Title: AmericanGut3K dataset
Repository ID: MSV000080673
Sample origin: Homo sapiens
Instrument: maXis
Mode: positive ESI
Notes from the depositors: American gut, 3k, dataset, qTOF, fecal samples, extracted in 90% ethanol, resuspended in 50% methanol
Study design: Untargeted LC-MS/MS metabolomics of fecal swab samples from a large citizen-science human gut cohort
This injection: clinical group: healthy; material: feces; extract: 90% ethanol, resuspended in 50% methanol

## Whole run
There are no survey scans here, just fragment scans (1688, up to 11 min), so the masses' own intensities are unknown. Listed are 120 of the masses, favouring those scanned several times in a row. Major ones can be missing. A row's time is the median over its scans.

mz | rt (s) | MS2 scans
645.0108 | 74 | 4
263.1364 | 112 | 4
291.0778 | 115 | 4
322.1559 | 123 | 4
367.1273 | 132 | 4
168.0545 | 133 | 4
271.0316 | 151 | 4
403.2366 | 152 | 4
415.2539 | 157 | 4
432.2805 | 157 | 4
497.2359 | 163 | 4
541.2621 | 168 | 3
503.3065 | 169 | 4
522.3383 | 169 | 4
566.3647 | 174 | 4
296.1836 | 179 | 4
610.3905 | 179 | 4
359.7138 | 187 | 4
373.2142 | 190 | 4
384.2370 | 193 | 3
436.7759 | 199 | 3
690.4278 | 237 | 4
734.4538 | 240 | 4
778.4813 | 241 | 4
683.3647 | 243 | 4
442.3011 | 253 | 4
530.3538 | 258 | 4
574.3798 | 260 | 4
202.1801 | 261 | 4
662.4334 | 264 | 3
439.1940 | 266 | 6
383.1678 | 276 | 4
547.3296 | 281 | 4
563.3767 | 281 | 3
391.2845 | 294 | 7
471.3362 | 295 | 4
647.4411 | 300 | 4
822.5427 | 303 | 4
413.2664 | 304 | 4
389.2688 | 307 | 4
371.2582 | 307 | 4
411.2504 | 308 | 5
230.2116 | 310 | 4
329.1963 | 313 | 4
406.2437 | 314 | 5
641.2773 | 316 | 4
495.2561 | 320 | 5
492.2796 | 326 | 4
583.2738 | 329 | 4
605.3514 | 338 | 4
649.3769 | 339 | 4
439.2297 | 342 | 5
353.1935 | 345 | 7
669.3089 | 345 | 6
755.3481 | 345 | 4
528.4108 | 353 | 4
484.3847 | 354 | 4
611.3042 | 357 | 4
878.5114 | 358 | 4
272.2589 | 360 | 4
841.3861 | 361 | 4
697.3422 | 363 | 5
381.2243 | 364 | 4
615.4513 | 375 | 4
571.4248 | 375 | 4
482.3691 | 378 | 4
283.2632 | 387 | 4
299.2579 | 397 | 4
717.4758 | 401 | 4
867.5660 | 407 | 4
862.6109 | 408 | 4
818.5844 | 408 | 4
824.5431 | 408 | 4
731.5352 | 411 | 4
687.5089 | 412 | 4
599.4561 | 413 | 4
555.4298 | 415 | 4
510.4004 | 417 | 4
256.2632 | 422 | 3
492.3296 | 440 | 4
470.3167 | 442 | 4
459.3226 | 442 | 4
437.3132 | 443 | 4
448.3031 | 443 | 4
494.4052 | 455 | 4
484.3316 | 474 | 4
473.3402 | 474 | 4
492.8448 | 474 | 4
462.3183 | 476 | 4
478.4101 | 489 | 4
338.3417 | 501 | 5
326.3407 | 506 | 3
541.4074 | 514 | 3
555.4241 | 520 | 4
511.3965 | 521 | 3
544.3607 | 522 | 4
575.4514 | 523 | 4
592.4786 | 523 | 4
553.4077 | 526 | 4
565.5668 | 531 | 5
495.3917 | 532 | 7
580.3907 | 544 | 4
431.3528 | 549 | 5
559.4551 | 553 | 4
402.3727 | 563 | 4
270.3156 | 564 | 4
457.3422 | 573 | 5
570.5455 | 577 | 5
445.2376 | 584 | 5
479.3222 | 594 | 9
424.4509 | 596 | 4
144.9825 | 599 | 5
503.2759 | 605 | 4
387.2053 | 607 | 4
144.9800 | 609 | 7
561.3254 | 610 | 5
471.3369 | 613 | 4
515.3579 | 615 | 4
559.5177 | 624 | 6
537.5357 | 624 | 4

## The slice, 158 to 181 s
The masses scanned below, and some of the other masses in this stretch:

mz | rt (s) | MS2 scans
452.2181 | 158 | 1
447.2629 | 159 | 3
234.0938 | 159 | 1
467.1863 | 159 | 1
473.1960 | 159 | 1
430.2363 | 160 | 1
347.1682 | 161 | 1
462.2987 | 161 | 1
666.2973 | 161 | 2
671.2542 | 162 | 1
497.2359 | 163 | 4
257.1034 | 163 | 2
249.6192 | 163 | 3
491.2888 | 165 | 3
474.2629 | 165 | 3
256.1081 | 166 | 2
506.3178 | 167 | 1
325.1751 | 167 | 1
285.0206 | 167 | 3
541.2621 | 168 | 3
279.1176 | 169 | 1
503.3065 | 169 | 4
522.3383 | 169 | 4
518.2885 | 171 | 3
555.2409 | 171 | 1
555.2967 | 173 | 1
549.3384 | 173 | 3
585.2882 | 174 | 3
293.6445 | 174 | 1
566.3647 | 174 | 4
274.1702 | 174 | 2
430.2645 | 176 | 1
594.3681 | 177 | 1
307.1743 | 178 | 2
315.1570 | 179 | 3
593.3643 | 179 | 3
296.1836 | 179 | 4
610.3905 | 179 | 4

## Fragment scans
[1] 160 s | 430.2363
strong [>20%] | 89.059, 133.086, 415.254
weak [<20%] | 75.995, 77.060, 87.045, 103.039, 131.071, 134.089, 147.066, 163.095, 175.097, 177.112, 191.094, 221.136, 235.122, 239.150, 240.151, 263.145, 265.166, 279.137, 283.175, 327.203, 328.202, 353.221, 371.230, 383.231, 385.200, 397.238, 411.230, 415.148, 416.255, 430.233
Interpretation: Low-mass fragments fit 103.039 C4H7O3+, 89.059 C4H9O2+. Often a marker: 89.059 (polyethylene glycol unit); isomers are possible.

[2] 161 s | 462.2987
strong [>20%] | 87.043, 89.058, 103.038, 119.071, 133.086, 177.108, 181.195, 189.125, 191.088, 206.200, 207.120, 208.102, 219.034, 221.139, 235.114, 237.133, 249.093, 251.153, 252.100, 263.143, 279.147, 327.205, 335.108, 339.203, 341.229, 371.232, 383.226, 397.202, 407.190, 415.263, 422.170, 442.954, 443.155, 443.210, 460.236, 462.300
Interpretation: Low-mass fragments fit 119.071 C5H11O3+, 103.038 C4H7O3+, 87.043 C4H7O2+.

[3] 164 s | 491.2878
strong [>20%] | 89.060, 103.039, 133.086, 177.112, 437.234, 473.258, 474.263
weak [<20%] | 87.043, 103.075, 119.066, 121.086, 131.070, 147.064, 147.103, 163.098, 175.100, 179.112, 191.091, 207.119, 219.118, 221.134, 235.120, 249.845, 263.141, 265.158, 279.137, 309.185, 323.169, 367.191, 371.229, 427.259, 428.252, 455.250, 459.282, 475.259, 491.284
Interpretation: Low-mass fragments fit 131.070 C6H11O3+, 121.086 C5H13O3+, 103.039 C4H7O3+, 89.060 C4H9O2+, 87.043 C4H7O2+. Often a marker: 89.060 (polyethylene glycol unit); isomers are possible.

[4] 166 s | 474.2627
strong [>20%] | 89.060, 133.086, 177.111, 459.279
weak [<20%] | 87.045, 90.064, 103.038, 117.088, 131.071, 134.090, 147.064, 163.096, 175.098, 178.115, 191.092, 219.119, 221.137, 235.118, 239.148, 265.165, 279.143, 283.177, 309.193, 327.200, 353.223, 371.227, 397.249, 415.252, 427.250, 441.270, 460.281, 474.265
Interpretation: Low-mass fragments fit 103.038 C4H7O3+, 89.060 C4H9O2+. Often a marker: 89.060 (polyethylene glycol unit); isomers are possible.

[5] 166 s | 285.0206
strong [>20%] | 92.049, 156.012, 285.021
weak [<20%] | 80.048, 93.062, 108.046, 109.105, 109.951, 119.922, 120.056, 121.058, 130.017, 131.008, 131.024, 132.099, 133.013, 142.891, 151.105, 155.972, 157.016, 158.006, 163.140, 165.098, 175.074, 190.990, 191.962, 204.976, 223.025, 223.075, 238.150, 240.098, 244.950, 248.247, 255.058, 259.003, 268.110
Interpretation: Likely Sulfachloropyridazine, Nc1ccc(S(=O)(=O)Nc2ccc(Cl)nn2)cc1 (C10H9ClN4O2S, [M+H]+). Likely class: Benzene and substituted derivatives.
Possible structures for C10H9ClN4O2S [M+H]+ (probability): Sulfachloropyridazine, Nc1ccc(S(=O)(=O)Nc2ccc(Cl)nn2)cc1: 0.88 | Sulfaclozine, Nc1ccc(S(=O)(=O)Nc2cncc(Cl)n2)cc1: 0.04 | other: 0.08
Peak assignments: 285.021 C10H10ClN4O2S+ (precursor) | 156.012 C6H6NO2S+ (piece *S(=O)(=O)c1ccc(N)cc1) | 92.049 C6H6N+ (piece *c1ccc(N)cc1)

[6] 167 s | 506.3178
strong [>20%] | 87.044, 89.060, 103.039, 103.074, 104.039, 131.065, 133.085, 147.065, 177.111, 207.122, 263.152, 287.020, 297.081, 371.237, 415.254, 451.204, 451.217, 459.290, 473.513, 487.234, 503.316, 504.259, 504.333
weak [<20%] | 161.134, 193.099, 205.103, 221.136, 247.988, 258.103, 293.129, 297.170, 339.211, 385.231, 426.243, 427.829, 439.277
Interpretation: Losses from the precursor: C3H9NO2 to 415.254. Low-mass fragments fit 103.039 C4H7O3+, 89.060 C4H9O2+, 87.044 C4H7O2+. Often a marker: 89.060 (polyethylene glycol unit); isomers are possible.

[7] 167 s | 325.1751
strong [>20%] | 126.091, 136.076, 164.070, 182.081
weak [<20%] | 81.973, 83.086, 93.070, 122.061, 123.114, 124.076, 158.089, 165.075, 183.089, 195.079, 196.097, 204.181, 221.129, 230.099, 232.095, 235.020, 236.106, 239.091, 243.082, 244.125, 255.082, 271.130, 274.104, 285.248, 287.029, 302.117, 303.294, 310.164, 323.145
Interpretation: Ion formula C16H25N2O5+; adduct and structure open. A better scan would help confirm this.
Peak assignments: 221.129 C12H17N2O2+ | 195.079 C14H11O+ | 182.081 C9H12NO3+ | 164.070 C9H10NO2+ | 136.076 C8H10NO+ | 126.091 C7H12NO+ | 124.076 C7H10NO+ | 122.061 C7H8NO+ | 83.086 C6H11+

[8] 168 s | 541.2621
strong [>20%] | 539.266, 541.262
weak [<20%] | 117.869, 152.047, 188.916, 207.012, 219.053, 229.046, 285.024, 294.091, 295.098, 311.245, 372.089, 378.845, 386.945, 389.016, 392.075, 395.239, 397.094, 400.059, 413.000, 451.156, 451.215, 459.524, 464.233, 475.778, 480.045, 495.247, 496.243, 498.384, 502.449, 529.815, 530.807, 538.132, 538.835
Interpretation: Ion formula probably C22H46KO12+. Another ion of the same compound would help confirm this.

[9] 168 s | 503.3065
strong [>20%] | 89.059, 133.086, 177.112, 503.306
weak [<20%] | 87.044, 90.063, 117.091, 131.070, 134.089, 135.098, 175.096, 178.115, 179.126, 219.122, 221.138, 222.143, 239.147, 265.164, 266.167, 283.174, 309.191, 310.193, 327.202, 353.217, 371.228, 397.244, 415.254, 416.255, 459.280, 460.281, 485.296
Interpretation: undecaethylene glycol, C22H46O12, [M+H]+, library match (level 2). SMILES OCCOCCOCCOCCOCCOCCOCCOCCOCCOCCOCCO.
Peak assignments: 503.306 C22H47O12+ (precursor) | 327.202 C14H31O8+ (piece *OCCOCCOCCOCCOCCOCCOCCO) | 283.174 C12H27O7+ (piece *OCCOCCOCCOCCOCCOCCO) | 265.164 C12H25O6+ (piece *CCOCCOCCOCCOCCOCCO) | 239.147 C10H23O6+ (piece *OCCOCCOCCOCCOCCO) | 221.138 C10H21O5+ (piece *CCOCCOCCOCCOCCO) | 175.096 C8H15O4+ | 131.070 C6H11O3+ | 117.091 C6H13O2+ | 89.059 C4H9O2+ (piece *CCOCCO) | 87.044 C4H7O2+

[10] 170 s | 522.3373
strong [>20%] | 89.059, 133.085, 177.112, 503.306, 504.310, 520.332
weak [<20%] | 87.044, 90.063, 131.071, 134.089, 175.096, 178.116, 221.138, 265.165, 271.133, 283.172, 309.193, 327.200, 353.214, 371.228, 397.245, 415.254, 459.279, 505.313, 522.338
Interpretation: Low-mass fragments fit 89.059 C4H9O2+, 87.044 C4H7O2+. Often a marker: 89.059 (polyethylene glycol unit); isomers are possible.

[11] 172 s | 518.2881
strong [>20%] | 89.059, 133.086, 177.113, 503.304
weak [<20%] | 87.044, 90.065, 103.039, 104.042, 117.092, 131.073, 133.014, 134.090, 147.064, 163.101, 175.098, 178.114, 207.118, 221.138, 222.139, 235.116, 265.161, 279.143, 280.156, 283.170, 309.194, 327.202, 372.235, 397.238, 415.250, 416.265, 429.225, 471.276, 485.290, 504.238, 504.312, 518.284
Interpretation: Low-mass fragments fit 103.039 C4H7O3+, 89.059 C4H9O2+, 87.044 C4H7O2+. Often a marker: 89.059 (polyethylene glycol unit); isomers are possible.

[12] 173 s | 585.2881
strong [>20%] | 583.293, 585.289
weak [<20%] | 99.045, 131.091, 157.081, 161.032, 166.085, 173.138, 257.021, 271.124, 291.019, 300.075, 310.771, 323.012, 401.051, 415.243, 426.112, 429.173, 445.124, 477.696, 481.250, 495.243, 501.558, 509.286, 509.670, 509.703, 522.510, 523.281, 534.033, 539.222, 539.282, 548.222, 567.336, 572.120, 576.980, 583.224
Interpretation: Ion formula probably C24H50KO13+. A better scan would help confirm this.

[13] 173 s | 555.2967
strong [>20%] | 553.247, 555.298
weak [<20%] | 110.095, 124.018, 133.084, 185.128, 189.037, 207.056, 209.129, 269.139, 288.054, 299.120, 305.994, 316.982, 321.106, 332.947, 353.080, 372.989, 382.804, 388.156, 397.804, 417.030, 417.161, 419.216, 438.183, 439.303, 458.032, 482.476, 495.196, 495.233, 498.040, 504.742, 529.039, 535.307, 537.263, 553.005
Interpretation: Ion formula probably C23H48NaO13+. Another ion of the same compound would help confirm this.

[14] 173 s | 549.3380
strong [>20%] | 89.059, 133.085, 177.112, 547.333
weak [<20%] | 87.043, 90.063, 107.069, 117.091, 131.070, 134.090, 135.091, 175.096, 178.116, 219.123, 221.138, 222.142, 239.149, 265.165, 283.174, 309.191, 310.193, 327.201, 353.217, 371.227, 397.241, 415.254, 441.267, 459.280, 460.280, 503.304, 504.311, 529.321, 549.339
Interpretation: Low-mass fragments fit 131.070 C6H11O3+, 89.059 C4H9O2+, 87.043 C4H7O2+. Often a marker: 89.059 (polyethylene glycol unit); isomers are possible.

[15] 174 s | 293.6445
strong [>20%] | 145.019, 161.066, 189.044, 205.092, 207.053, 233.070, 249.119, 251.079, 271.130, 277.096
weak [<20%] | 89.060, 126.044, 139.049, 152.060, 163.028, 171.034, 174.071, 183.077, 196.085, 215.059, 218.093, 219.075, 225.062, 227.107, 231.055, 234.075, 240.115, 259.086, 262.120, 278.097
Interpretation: Low-mass fragments fit 89.060 C4H9O2+. Often a marker: 89.060 (polyethylene glycol unit); isomers are possible.

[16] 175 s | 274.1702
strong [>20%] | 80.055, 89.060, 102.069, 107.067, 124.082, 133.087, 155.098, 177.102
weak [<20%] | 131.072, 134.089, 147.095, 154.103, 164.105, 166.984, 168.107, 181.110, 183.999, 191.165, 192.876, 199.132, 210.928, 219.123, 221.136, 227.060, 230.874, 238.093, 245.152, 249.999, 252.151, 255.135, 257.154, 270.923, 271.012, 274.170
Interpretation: No annotation.

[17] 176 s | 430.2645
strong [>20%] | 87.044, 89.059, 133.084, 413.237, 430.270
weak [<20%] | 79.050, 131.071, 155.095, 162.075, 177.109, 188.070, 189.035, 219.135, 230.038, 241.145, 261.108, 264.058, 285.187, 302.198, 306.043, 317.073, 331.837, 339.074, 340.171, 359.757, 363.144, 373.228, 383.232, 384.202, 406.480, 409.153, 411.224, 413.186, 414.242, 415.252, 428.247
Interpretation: Ion formula probably C18H40NO10+. Another ion of the same compound would help confirm this.
Peak assignments: 413.237 C18H37O10+ | 188.070 C11H10NO2+ | 89.059 C4H9O2+ | 87.044 C4H7O2+

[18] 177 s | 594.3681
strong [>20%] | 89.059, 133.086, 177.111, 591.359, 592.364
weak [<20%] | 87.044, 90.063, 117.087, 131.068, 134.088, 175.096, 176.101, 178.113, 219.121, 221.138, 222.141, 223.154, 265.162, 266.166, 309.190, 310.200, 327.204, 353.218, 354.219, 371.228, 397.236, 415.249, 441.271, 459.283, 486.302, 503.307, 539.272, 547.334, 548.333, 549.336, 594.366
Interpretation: Ion C25H56NO14+, likely [M+NH4]+ of C25H52O14; structure open.
Possible structures for C25H52O14 [M+NH4]+ (probability): OCCOCCOCCOCCOCCOCCOCCOCCOCCOCCOCCOCCOCO (in silico): 0.08 | OCCOCCOCCOCCOCCOCCOCCOCCOCCOCCOCCOCC(O)CO (in silico): 0.05 | other: 0.87
Peak assignments: 547.334 C24H51O13+ | 503.307 C22H47O12+ | 309.190 C14H29O7+ | 221.138 C10H21O5+ | 175.096 C8H15O4+ | 89.059 C4H9O2+ | 87.044 C4H7O2+

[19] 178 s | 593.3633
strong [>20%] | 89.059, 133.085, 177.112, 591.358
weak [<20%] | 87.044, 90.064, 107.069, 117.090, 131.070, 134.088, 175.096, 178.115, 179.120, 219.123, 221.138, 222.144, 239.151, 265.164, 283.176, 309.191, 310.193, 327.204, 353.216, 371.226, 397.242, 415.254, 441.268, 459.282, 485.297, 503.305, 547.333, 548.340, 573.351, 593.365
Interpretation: Low-mass fragments fit 131.070 C6H11O3+, 89.059 C4H9O2+, 87.044 C4H7O2+. Often a marker: 89.059 (polyethylene glycol unit); isomers are possible.

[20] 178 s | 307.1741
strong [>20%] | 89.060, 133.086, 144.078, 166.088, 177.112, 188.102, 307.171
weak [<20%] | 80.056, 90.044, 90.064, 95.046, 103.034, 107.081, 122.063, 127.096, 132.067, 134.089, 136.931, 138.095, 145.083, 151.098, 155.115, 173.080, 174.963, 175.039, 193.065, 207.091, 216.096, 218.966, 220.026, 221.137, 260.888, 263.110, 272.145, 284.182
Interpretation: Candidate ion formulas, none certain: C14H27O7+, score 0.37. Low-mass fragments fit 89.060 C4H9O2+. Often a marker: 89.060 (polyethylene glycol unit); isomers are possible.

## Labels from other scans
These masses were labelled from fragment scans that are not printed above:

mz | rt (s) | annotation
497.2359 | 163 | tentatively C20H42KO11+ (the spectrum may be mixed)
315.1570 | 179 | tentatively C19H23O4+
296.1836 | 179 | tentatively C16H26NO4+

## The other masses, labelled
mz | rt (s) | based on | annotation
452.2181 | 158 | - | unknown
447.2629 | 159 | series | probably an ethoxylated polymer, in a series 44.026 Da apart in neutral mass
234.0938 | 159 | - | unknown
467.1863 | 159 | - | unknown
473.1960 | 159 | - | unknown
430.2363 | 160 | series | probably an ethoxylated polymer, in a series 44.026 Da apart in neutral mass
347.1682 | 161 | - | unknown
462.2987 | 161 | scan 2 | unknown
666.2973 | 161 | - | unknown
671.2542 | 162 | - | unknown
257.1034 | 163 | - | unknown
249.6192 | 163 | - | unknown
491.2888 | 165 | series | probably an ethoxylated polymer, in a series 44.026 Da apart in neutral mass
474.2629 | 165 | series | probably an ethoxylated polymer, in a series 44.026 Da apart in neutral mass
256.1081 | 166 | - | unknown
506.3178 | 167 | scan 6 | unknown
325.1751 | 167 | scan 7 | probably C16H25N2O5+
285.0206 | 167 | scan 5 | likely Sulfachloropyridazine, C10H9ClN4O2S [M+H]+, often an added standard
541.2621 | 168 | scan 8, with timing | probably [M+K]+ of the molecule that gives 503.3065 (putatively undecaethylene glycol), usually a lab contaminant
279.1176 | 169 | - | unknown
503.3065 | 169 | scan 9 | putatively undecaethylene glycol, C22H46O12 [M+H]+, usually a lab contaminant
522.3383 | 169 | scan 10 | unknown
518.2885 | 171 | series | probably an ethoxylated polymer, in a series 44.026 Da apart in neutral mass
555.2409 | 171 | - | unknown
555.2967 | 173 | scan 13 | tentatively C23H48NaO13+
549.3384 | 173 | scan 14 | unknown
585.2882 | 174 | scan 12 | tentatively C24H50KO13+
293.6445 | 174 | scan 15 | unknown
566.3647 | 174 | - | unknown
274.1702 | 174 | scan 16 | unknown
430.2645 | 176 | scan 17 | tentatively C18H40NO10+
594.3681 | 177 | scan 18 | probably C25H52O14 [M+NH4]+
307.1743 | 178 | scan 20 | unknown
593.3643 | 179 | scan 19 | unknown
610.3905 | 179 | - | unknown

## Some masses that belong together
- At 169 s, 2 masses probably come from one molecule, putatively undecaethylene glycol (C22H46O12), usually a lab contaminant: 503.3065 [M+H]+ and 541.2621 [M+K]+.